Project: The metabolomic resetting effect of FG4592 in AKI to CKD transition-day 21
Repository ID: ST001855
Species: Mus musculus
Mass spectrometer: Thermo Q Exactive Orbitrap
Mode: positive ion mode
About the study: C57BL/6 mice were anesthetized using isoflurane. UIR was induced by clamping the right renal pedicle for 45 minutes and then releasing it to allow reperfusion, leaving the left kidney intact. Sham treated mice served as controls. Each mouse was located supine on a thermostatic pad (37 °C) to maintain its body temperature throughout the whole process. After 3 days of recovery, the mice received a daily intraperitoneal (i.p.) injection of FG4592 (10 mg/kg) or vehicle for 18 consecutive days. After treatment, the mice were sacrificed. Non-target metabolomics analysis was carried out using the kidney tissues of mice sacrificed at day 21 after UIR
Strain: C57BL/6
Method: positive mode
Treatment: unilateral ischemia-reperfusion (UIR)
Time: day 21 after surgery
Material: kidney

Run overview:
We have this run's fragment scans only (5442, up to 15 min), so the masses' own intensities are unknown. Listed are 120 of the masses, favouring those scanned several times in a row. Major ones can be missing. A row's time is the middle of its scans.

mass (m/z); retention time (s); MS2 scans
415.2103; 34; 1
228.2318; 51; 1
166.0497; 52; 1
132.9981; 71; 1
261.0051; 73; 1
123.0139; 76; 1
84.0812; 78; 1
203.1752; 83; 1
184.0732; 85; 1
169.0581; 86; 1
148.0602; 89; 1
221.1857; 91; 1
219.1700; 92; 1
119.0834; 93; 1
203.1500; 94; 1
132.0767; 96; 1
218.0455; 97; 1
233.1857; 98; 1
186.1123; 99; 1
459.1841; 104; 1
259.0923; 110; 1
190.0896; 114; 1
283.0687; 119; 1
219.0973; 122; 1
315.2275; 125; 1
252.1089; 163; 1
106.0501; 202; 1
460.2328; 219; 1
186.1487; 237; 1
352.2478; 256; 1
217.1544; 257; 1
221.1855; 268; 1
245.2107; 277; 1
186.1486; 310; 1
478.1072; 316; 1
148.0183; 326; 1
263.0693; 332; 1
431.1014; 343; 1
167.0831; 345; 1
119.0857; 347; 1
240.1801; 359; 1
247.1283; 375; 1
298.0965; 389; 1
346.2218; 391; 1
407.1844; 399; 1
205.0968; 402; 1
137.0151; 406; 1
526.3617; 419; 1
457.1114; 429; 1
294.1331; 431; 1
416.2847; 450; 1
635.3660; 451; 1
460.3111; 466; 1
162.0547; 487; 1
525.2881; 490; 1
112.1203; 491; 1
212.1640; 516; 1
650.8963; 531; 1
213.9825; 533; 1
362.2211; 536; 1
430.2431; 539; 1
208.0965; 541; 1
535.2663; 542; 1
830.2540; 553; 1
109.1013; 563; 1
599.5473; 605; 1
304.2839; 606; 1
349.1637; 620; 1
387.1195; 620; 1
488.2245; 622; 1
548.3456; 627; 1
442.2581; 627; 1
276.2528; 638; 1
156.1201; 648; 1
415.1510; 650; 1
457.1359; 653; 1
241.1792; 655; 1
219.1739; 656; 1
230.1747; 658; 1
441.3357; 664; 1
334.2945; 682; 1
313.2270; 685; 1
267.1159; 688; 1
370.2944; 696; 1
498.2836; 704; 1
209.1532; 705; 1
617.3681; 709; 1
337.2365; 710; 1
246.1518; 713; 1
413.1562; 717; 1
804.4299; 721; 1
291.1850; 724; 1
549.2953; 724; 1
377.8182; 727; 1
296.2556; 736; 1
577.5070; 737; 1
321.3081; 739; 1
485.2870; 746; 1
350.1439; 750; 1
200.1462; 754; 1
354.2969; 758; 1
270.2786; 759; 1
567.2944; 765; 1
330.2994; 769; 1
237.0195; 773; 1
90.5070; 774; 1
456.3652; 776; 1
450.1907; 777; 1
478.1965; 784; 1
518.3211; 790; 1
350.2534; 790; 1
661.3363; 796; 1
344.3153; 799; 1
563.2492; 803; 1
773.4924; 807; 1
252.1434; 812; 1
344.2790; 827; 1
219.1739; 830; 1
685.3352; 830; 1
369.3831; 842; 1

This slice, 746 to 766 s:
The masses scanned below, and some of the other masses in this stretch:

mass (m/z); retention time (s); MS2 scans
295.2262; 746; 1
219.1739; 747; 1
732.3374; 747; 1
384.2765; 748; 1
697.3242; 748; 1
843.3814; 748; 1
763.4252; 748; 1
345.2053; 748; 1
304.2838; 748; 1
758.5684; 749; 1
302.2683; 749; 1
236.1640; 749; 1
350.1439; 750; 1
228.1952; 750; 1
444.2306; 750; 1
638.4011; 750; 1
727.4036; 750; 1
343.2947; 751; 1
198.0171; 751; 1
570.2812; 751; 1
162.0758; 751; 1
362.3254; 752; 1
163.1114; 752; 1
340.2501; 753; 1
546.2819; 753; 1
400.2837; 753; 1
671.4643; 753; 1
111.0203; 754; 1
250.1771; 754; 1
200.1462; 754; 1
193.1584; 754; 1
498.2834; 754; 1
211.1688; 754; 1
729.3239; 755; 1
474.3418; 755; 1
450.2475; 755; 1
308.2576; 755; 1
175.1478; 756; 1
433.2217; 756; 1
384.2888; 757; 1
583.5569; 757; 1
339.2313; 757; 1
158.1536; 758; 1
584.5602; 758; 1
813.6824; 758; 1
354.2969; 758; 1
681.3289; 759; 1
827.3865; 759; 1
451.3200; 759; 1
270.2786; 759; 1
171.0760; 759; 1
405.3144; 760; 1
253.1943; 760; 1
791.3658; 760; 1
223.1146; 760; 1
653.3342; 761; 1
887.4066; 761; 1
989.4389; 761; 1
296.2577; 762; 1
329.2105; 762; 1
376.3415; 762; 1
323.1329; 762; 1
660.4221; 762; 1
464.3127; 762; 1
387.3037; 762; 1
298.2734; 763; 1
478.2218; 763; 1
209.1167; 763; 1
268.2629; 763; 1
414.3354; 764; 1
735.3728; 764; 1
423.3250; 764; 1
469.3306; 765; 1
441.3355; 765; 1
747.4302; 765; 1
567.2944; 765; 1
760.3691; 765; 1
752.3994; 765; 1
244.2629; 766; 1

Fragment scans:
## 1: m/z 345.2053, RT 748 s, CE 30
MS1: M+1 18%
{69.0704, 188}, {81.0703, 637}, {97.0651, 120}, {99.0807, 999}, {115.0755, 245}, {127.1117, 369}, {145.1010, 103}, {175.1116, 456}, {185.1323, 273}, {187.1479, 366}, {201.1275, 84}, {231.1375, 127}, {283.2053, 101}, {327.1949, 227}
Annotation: Composition C21H29O4+; not identified further.

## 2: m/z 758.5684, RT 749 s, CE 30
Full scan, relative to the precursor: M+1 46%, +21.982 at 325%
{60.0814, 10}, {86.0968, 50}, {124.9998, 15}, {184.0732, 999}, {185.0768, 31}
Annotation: [M+H]+ of PC 34:2, C42H80NO8P (rule-based lipid annotation).

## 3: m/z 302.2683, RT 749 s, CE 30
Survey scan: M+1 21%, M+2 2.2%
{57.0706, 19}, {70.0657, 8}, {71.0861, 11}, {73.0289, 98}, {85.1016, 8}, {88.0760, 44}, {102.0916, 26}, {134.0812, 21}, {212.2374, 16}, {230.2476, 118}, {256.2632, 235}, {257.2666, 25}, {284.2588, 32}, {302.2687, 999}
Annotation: C17H36NO3+; most likely C17H35NO3 as [M+H]+. No structure assigned.

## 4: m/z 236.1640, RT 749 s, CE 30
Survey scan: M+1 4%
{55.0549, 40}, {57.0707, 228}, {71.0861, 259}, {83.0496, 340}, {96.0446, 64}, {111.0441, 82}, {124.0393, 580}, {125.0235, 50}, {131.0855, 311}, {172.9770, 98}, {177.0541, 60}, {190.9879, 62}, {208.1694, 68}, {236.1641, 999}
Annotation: Composition C14H22NO2+; not identified further.

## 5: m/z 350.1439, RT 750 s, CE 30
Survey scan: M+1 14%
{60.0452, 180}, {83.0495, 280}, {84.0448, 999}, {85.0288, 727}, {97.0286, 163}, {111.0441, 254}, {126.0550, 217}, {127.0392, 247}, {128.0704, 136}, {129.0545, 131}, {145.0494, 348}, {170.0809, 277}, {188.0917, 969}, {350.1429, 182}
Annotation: Composition C14H24NO9+; not identified further. Class: Organooxygen compounds.

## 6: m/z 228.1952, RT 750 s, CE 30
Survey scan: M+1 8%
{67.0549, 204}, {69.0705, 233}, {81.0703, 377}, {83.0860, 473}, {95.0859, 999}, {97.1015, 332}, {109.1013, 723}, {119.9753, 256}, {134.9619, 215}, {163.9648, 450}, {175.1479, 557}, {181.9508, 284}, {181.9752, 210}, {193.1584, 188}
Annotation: Composition C13H26NO2+; not identified further.

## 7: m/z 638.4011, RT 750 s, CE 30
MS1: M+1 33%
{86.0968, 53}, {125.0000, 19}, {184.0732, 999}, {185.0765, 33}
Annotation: A weak lead: PC 23:1;O2, C31H60NO10P, [M+H]+.

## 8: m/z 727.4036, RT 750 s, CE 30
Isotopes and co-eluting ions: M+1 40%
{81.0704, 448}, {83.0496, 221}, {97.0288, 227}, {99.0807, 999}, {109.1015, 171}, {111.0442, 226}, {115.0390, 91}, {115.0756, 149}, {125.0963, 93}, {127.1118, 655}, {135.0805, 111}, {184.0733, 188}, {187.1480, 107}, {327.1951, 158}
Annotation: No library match. Ranked ion formulas (unconfirmed): C41H59O11+ 0.76. The first would be C41H58O11 as [M+H]+. Fragments with one fitting formula: 127.1118 C8H15O+, 111.0442 C6H7O2+, 99.0807 C6H11O+, 97.0288 C5H5O2+, 81.0704 C6H9+.

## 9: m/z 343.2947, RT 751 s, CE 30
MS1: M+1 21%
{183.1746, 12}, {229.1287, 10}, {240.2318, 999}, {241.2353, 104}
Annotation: Composition C19H39N2O3+; not identified further. Class: Carboxylic acids and derivatives.

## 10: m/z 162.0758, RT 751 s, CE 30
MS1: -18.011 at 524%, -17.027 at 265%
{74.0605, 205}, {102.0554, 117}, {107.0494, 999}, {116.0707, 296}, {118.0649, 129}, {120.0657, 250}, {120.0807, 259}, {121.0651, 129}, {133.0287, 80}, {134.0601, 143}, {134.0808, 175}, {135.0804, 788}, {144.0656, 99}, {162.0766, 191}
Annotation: C6H12NO4+; most likely C6H11NO4 as [M+H]+. No structure assigned.

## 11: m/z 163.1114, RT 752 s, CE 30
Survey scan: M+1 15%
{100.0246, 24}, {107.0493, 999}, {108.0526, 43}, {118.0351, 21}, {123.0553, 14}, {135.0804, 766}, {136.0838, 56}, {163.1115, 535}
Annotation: Composition C11H15O+; not identified further.
Structure candidates for C11H16O2 [M+H-H2O]+, most likely first: 1-(4-ethoxyphenyl)propan-1-ol, CCOc1ccc(C(O)CC)cc1, p=0.18; other, p=0.82

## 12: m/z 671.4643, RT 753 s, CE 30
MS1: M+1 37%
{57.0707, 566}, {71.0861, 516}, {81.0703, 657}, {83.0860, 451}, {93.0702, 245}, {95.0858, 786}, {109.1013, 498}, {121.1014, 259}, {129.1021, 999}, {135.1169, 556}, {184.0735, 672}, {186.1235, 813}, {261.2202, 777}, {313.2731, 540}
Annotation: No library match. No confident formula. Fragments with one fitting formula: 135.1169 C10H15+, 129.1021 C6H13N2O+, 95.0858 C7H11+, 81.0703 C6H9+, 71.0861 C5H11+.

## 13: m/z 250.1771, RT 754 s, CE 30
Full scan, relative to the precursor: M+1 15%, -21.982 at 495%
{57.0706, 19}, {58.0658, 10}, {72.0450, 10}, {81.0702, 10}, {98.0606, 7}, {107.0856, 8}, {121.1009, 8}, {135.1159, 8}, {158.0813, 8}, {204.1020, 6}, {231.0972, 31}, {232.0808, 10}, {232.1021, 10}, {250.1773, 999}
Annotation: Composition C13H25NNaO2+; not identified further. This ion alone may not settle the call.

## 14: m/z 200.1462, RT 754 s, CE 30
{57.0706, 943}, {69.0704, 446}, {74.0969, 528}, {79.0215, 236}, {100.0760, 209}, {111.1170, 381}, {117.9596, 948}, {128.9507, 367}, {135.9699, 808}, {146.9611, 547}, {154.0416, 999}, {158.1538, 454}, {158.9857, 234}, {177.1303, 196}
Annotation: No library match. No confident formula. Fragments with one fitting formula: 111.1170 C8H15+, 74.0969 C4H12N+, 69.0704 C5H9+. The spectrum may be mixed.

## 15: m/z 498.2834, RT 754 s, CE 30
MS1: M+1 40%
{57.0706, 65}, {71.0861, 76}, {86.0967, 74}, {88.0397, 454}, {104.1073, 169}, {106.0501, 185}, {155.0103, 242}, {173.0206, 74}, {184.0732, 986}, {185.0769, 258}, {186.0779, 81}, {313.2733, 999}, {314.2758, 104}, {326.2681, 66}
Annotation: Composition C22H45NO9P+; not identified further. Class: Glycerophospholipids.

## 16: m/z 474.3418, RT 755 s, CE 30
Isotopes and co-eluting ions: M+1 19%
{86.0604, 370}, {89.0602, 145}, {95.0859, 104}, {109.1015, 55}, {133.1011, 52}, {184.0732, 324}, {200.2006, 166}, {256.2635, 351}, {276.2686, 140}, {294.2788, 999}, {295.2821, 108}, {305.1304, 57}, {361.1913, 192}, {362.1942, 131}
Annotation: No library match. Ranked ion formulas (unconfirmed): C25H48NO7+ 0.83. Losses from the precursor: C6H12O6 to 294.2788. Fragments with one fitting formula: 133.1011 C10H13+, 109.1015 C8H13+, 95.0859 C7H11+, 89.0602 C4H9O2+, 86.0604 C4H8NO+.

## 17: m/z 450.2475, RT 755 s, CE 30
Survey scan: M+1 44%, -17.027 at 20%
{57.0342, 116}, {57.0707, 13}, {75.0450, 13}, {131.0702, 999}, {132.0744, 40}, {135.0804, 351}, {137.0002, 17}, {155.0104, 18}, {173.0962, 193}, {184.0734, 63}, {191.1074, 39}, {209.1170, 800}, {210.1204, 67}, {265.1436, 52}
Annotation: C24H36NO7+; most likely C24H32O7 as [M+NH4]+. No structure assigned. Class: Benzene and substituted derivatives.
Structure candidates for C24H32O7 [M+NH4]+, most likely first: CCC(=O)OCC(O)COc1ccc(C(C)(C)c2ccc(OCC(O)CO)cc2)cc1 (in silico), p=0.16; CC(C)(c1ccc(OCC(O)COCC(O)CO)cc1)c1ccc(OCC2CO2)cc1, p=0.05; other, p=0.79

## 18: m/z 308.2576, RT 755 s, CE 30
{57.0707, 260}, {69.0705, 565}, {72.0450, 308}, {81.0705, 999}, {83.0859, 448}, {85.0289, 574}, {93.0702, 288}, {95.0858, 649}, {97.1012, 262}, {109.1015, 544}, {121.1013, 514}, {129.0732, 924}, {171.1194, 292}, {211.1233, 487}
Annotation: Composition C19H34NO2+; not identified further.

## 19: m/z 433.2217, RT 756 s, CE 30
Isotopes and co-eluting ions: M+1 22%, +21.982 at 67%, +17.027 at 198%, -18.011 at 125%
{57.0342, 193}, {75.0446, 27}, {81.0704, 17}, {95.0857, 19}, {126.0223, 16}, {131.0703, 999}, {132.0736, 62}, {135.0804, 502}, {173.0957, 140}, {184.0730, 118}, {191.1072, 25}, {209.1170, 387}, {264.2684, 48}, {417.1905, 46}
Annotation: Elutes with scan 17, and together they fit one molecule, C24H32O7, as [M+NH4]+ there and [M+H]+ here. The ion is then C24H33O7+.
Structure candidates for C24H32O7 [M+H]+, most likely first: CCC(=O)OCC(O)COc1ccc(C(C)(C)c2ccc(OCC(O)CO)cc2)cc1 (in silico), p=0.17; other, p=0.83

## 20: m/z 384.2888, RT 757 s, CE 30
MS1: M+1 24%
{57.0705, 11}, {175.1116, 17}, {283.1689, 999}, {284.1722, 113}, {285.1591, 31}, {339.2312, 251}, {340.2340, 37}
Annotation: Composition C25H38NO2+; not identified further.

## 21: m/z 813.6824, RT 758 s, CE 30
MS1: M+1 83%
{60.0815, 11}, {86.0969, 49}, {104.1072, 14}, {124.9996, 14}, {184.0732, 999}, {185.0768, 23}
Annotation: Fragments are those of a sphingomyelin. Mass fits SM 42:2;O2, C47H93N2O6P, as [M+H]+.

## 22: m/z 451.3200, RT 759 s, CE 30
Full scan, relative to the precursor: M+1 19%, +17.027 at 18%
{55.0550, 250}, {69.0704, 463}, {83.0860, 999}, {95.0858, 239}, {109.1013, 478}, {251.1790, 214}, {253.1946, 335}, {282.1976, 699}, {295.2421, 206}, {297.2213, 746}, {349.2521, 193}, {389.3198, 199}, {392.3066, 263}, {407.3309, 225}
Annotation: Composition C30H43O3+; not identified further.

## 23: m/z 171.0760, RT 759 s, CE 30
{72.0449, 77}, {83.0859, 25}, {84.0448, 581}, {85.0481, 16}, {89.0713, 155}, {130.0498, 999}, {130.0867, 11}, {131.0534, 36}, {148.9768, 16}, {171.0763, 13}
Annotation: Composition C7H11N2O3+; not identified further.

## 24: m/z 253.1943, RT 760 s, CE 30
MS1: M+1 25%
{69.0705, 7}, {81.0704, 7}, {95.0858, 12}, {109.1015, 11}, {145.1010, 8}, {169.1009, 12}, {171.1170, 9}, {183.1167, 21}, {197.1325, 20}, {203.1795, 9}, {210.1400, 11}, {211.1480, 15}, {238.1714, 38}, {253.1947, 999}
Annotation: Composition C19H25+; not identified further.

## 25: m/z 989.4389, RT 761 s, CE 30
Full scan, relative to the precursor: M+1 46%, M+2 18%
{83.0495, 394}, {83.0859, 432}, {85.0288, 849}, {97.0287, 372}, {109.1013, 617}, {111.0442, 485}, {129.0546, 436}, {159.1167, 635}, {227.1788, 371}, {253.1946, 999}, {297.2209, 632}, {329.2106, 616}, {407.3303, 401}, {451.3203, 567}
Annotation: Ion formula probably C47H73O20S+.

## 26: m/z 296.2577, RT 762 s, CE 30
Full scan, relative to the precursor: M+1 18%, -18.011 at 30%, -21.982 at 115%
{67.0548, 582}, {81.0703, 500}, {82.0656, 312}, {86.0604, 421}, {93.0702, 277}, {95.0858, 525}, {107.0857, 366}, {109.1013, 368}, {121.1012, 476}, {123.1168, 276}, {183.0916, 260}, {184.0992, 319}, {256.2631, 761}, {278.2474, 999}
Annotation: Composition C18H34NO2+; not identified further.

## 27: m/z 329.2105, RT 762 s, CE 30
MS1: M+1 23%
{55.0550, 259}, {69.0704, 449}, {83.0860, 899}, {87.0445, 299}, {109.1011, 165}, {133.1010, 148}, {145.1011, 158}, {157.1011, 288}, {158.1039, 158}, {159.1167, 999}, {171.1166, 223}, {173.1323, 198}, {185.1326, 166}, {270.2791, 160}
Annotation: Composition C21H29O3+; not identified further.

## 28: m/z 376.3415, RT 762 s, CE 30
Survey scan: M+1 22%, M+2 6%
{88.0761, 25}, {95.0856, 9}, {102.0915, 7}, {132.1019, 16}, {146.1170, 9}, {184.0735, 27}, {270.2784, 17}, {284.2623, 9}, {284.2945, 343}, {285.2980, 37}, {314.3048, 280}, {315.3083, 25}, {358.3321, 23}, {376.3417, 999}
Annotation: Composition C21H46NO4+; not identified further.

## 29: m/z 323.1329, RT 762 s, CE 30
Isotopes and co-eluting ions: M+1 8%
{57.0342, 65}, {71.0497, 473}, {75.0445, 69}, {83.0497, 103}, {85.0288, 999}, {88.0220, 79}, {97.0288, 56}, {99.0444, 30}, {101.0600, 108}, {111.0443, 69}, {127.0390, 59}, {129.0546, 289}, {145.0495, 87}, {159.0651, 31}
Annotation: Composition C13H23O9+; not identified further. Class: Organooxygen compounds.
Structure candidates for C13H24O10 [M+H-H2O]+, most likely first: methyl 2-O-fucopyranosyl-galactoside, COC1OC(CO)C(O)C(O)C1OC1OC(C)C(O)C(O)C1O, p=0.06; COC1C(O)C(CO)OC(O)C1OC1OC(C)C(O)C(O)C1O, p=0.06; other, p=0.88

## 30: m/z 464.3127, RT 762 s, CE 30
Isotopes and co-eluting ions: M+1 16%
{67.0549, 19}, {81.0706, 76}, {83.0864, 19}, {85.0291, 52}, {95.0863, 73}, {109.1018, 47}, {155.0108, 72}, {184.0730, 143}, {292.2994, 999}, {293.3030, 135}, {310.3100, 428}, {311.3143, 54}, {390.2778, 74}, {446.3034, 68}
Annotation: C23H47NO6P+; most likely C23H46NO6P as [M+H]+. No structure assigned.

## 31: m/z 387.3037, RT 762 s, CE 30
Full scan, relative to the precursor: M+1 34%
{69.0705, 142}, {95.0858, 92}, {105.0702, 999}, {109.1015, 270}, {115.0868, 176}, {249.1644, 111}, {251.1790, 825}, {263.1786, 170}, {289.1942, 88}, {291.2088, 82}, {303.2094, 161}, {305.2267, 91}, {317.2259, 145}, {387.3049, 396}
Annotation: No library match. No confident formula. Fragments with one fitting formula: 115.0868 C5H11N2O+, 109.1015 C8H13+, 105.0702 C8H9+, 95.0858 C7H11+, 69.0705 C5H9+.

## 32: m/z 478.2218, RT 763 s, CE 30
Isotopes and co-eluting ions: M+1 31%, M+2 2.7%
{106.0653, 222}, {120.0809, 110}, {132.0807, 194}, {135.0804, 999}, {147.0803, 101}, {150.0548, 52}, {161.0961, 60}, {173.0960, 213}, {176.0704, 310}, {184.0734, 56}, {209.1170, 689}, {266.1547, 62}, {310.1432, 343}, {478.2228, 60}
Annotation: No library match. No confident formula. Fragments with one fitting formula: 147.0803 C10H11O+, 135.0804 C9H11O+, 132.0807 C9H10N+, 120.0809 C8H10N+, 106.0653 C7H8N+.

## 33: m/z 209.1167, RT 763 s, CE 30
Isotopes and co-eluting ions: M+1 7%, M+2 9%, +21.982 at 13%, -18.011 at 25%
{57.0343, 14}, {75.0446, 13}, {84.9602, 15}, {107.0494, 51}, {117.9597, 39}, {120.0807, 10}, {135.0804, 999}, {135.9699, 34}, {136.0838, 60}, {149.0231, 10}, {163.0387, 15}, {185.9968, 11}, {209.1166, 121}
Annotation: Composition C12H17O3+; not identified further.

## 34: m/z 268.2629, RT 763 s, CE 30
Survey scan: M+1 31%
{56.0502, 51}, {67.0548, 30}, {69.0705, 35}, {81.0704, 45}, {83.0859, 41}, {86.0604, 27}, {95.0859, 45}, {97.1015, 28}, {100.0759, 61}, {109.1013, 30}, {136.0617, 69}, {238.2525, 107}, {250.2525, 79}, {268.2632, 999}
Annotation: Composition C17H34NO+; not identified further.

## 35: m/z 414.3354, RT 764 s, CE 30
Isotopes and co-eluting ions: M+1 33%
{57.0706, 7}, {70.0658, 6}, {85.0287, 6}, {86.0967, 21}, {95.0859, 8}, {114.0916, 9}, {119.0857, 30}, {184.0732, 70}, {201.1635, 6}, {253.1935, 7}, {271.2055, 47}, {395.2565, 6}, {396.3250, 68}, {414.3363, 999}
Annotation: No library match. No confident formula. Fragments with one fitting formula: 119.0857 C9H11+, 114.0916 C6H12NO+, 95.0859 C7H11+, 86.0967 C5H12N+, 70.0658 C4H8N+.

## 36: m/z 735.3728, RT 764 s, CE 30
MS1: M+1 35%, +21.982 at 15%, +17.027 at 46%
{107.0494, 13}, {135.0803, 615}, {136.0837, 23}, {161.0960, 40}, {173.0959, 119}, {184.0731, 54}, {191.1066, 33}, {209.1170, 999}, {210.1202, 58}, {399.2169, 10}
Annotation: C42H55O11+; most likely C42H54O11 as [M+H]+. No structure assigned.
Structure candidates for C42H54O11 [M+H]+, most likely first: CC(C)(c1ccc(OCC(O)CO)cc1)c1ccc(OCC(O)COCC(O)COc2ccc(C(C)(C)c3ccc(OCC(O)CO)cc3)cc2)cc1 (in silico), p=0.20; CC(C)(c1ccc(OCC(O)CO)cc1)c1ccc(OCC(O)COC(CO)COc2ccc(C(C)(C)c3ccc(OCC(O)CO)cc3)cc2)cc1, p=0.12; other, p=0.68

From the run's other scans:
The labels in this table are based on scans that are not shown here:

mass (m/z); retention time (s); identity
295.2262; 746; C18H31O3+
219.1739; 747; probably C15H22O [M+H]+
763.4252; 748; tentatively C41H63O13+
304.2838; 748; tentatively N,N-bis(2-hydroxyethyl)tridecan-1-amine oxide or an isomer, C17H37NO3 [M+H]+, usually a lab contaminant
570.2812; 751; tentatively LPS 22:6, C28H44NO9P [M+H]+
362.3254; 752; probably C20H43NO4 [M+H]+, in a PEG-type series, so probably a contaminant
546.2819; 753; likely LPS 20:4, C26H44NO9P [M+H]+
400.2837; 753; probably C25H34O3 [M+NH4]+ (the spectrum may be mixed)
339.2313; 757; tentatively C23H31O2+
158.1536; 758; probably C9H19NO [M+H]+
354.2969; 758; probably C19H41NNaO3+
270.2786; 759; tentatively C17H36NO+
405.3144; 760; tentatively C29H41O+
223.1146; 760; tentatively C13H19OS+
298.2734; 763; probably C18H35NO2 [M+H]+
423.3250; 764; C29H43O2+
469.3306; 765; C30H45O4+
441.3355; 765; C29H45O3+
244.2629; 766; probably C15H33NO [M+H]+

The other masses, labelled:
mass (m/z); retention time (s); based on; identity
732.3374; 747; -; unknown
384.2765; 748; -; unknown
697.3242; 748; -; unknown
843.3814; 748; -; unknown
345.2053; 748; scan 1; C21H29O4+
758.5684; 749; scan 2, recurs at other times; PC 34:2, C42H80NO8P [M+H]+ (perhaps background, or a peak's tail)
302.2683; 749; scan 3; probably C17H35NO3 [M+H]+
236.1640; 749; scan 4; C14H22NO2+
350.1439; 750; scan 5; C14H24NO9+
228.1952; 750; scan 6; C13H26NO2+
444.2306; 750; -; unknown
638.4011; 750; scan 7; tentatively PC 23:1;O2, C31H60NO10P [M+H]+
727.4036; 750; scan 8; unknown
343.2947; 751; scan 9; C19H39N2O3+
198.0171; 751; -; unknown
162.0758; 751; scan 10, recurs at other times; probably C6H11NO4 [M+H]+ (perhaps background, or a peak's tail)
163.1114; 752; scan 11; C11H15O+
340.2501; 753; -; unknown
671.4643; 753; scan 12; unknown
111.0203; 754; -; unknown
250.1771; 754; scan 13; probably C13H25NNaO2+
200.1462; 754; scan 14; unknown
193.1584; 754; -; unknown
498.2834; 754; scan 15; C22H45NO9P+
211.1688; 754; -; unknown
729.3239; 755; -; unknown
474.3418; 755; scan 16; unknown
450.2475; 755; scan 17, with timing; probably [M+NH4]+ of the molecule that gives 433.2217 (C24H32O7)
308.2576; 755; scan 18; C19H34NO2+
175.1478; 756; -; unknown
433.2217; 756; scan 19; probably C24H32O7 [M+H]+
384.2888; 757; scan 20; probably C25H38NO2+
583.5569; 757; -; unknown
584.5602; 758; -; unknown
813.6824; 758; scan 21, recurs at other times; SM 42:2;O2, C47H93N2O6P [M+H]+ (perhaps background, or a peak's tail)
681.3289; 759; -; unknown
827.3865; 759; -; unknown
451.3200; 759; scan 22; C30H43O3+
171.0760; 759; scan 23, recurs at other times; C7H11N2O3+ (perhaps background, or a peak's tail)
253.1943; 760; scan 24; C19H25+
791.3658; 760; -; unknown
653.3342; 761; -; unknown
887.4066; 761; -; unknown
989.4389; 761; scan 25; tentatively C47H73O20S+
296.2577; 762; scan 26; C18H34NO2+
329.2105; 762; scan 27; C21H29O3+
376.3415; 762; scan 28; C21H46NO4+
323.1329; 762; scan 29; C13H23O9+
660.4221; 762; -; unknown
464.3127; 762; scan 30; probably C23H46NO6P [M+H]+
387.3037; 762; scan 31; unknown
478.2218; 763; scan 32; unknown
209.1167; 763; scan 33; C12H17O3+
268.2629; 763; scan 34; C17H34NO+
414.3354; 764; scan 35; unknown
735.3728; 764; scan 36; probably C42H54O11 [M+H]+
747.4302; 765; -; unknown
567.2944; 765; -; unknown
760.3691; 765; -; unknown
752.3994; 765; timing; probably [M+NH4]+ of the molecule that gives 735.3728 (C42H54O11)

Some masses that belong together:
- At 756 s, 2 masses probably come from one molecule, C24H32O7: 433.2217 [M+H]+ and 450.2475 [M+NH4]+.
- At 764 s, 2 masses probably come from one molecule, C42H54O11: 735.3728 [M+H]+ and 752.3994 [M+NH4]+.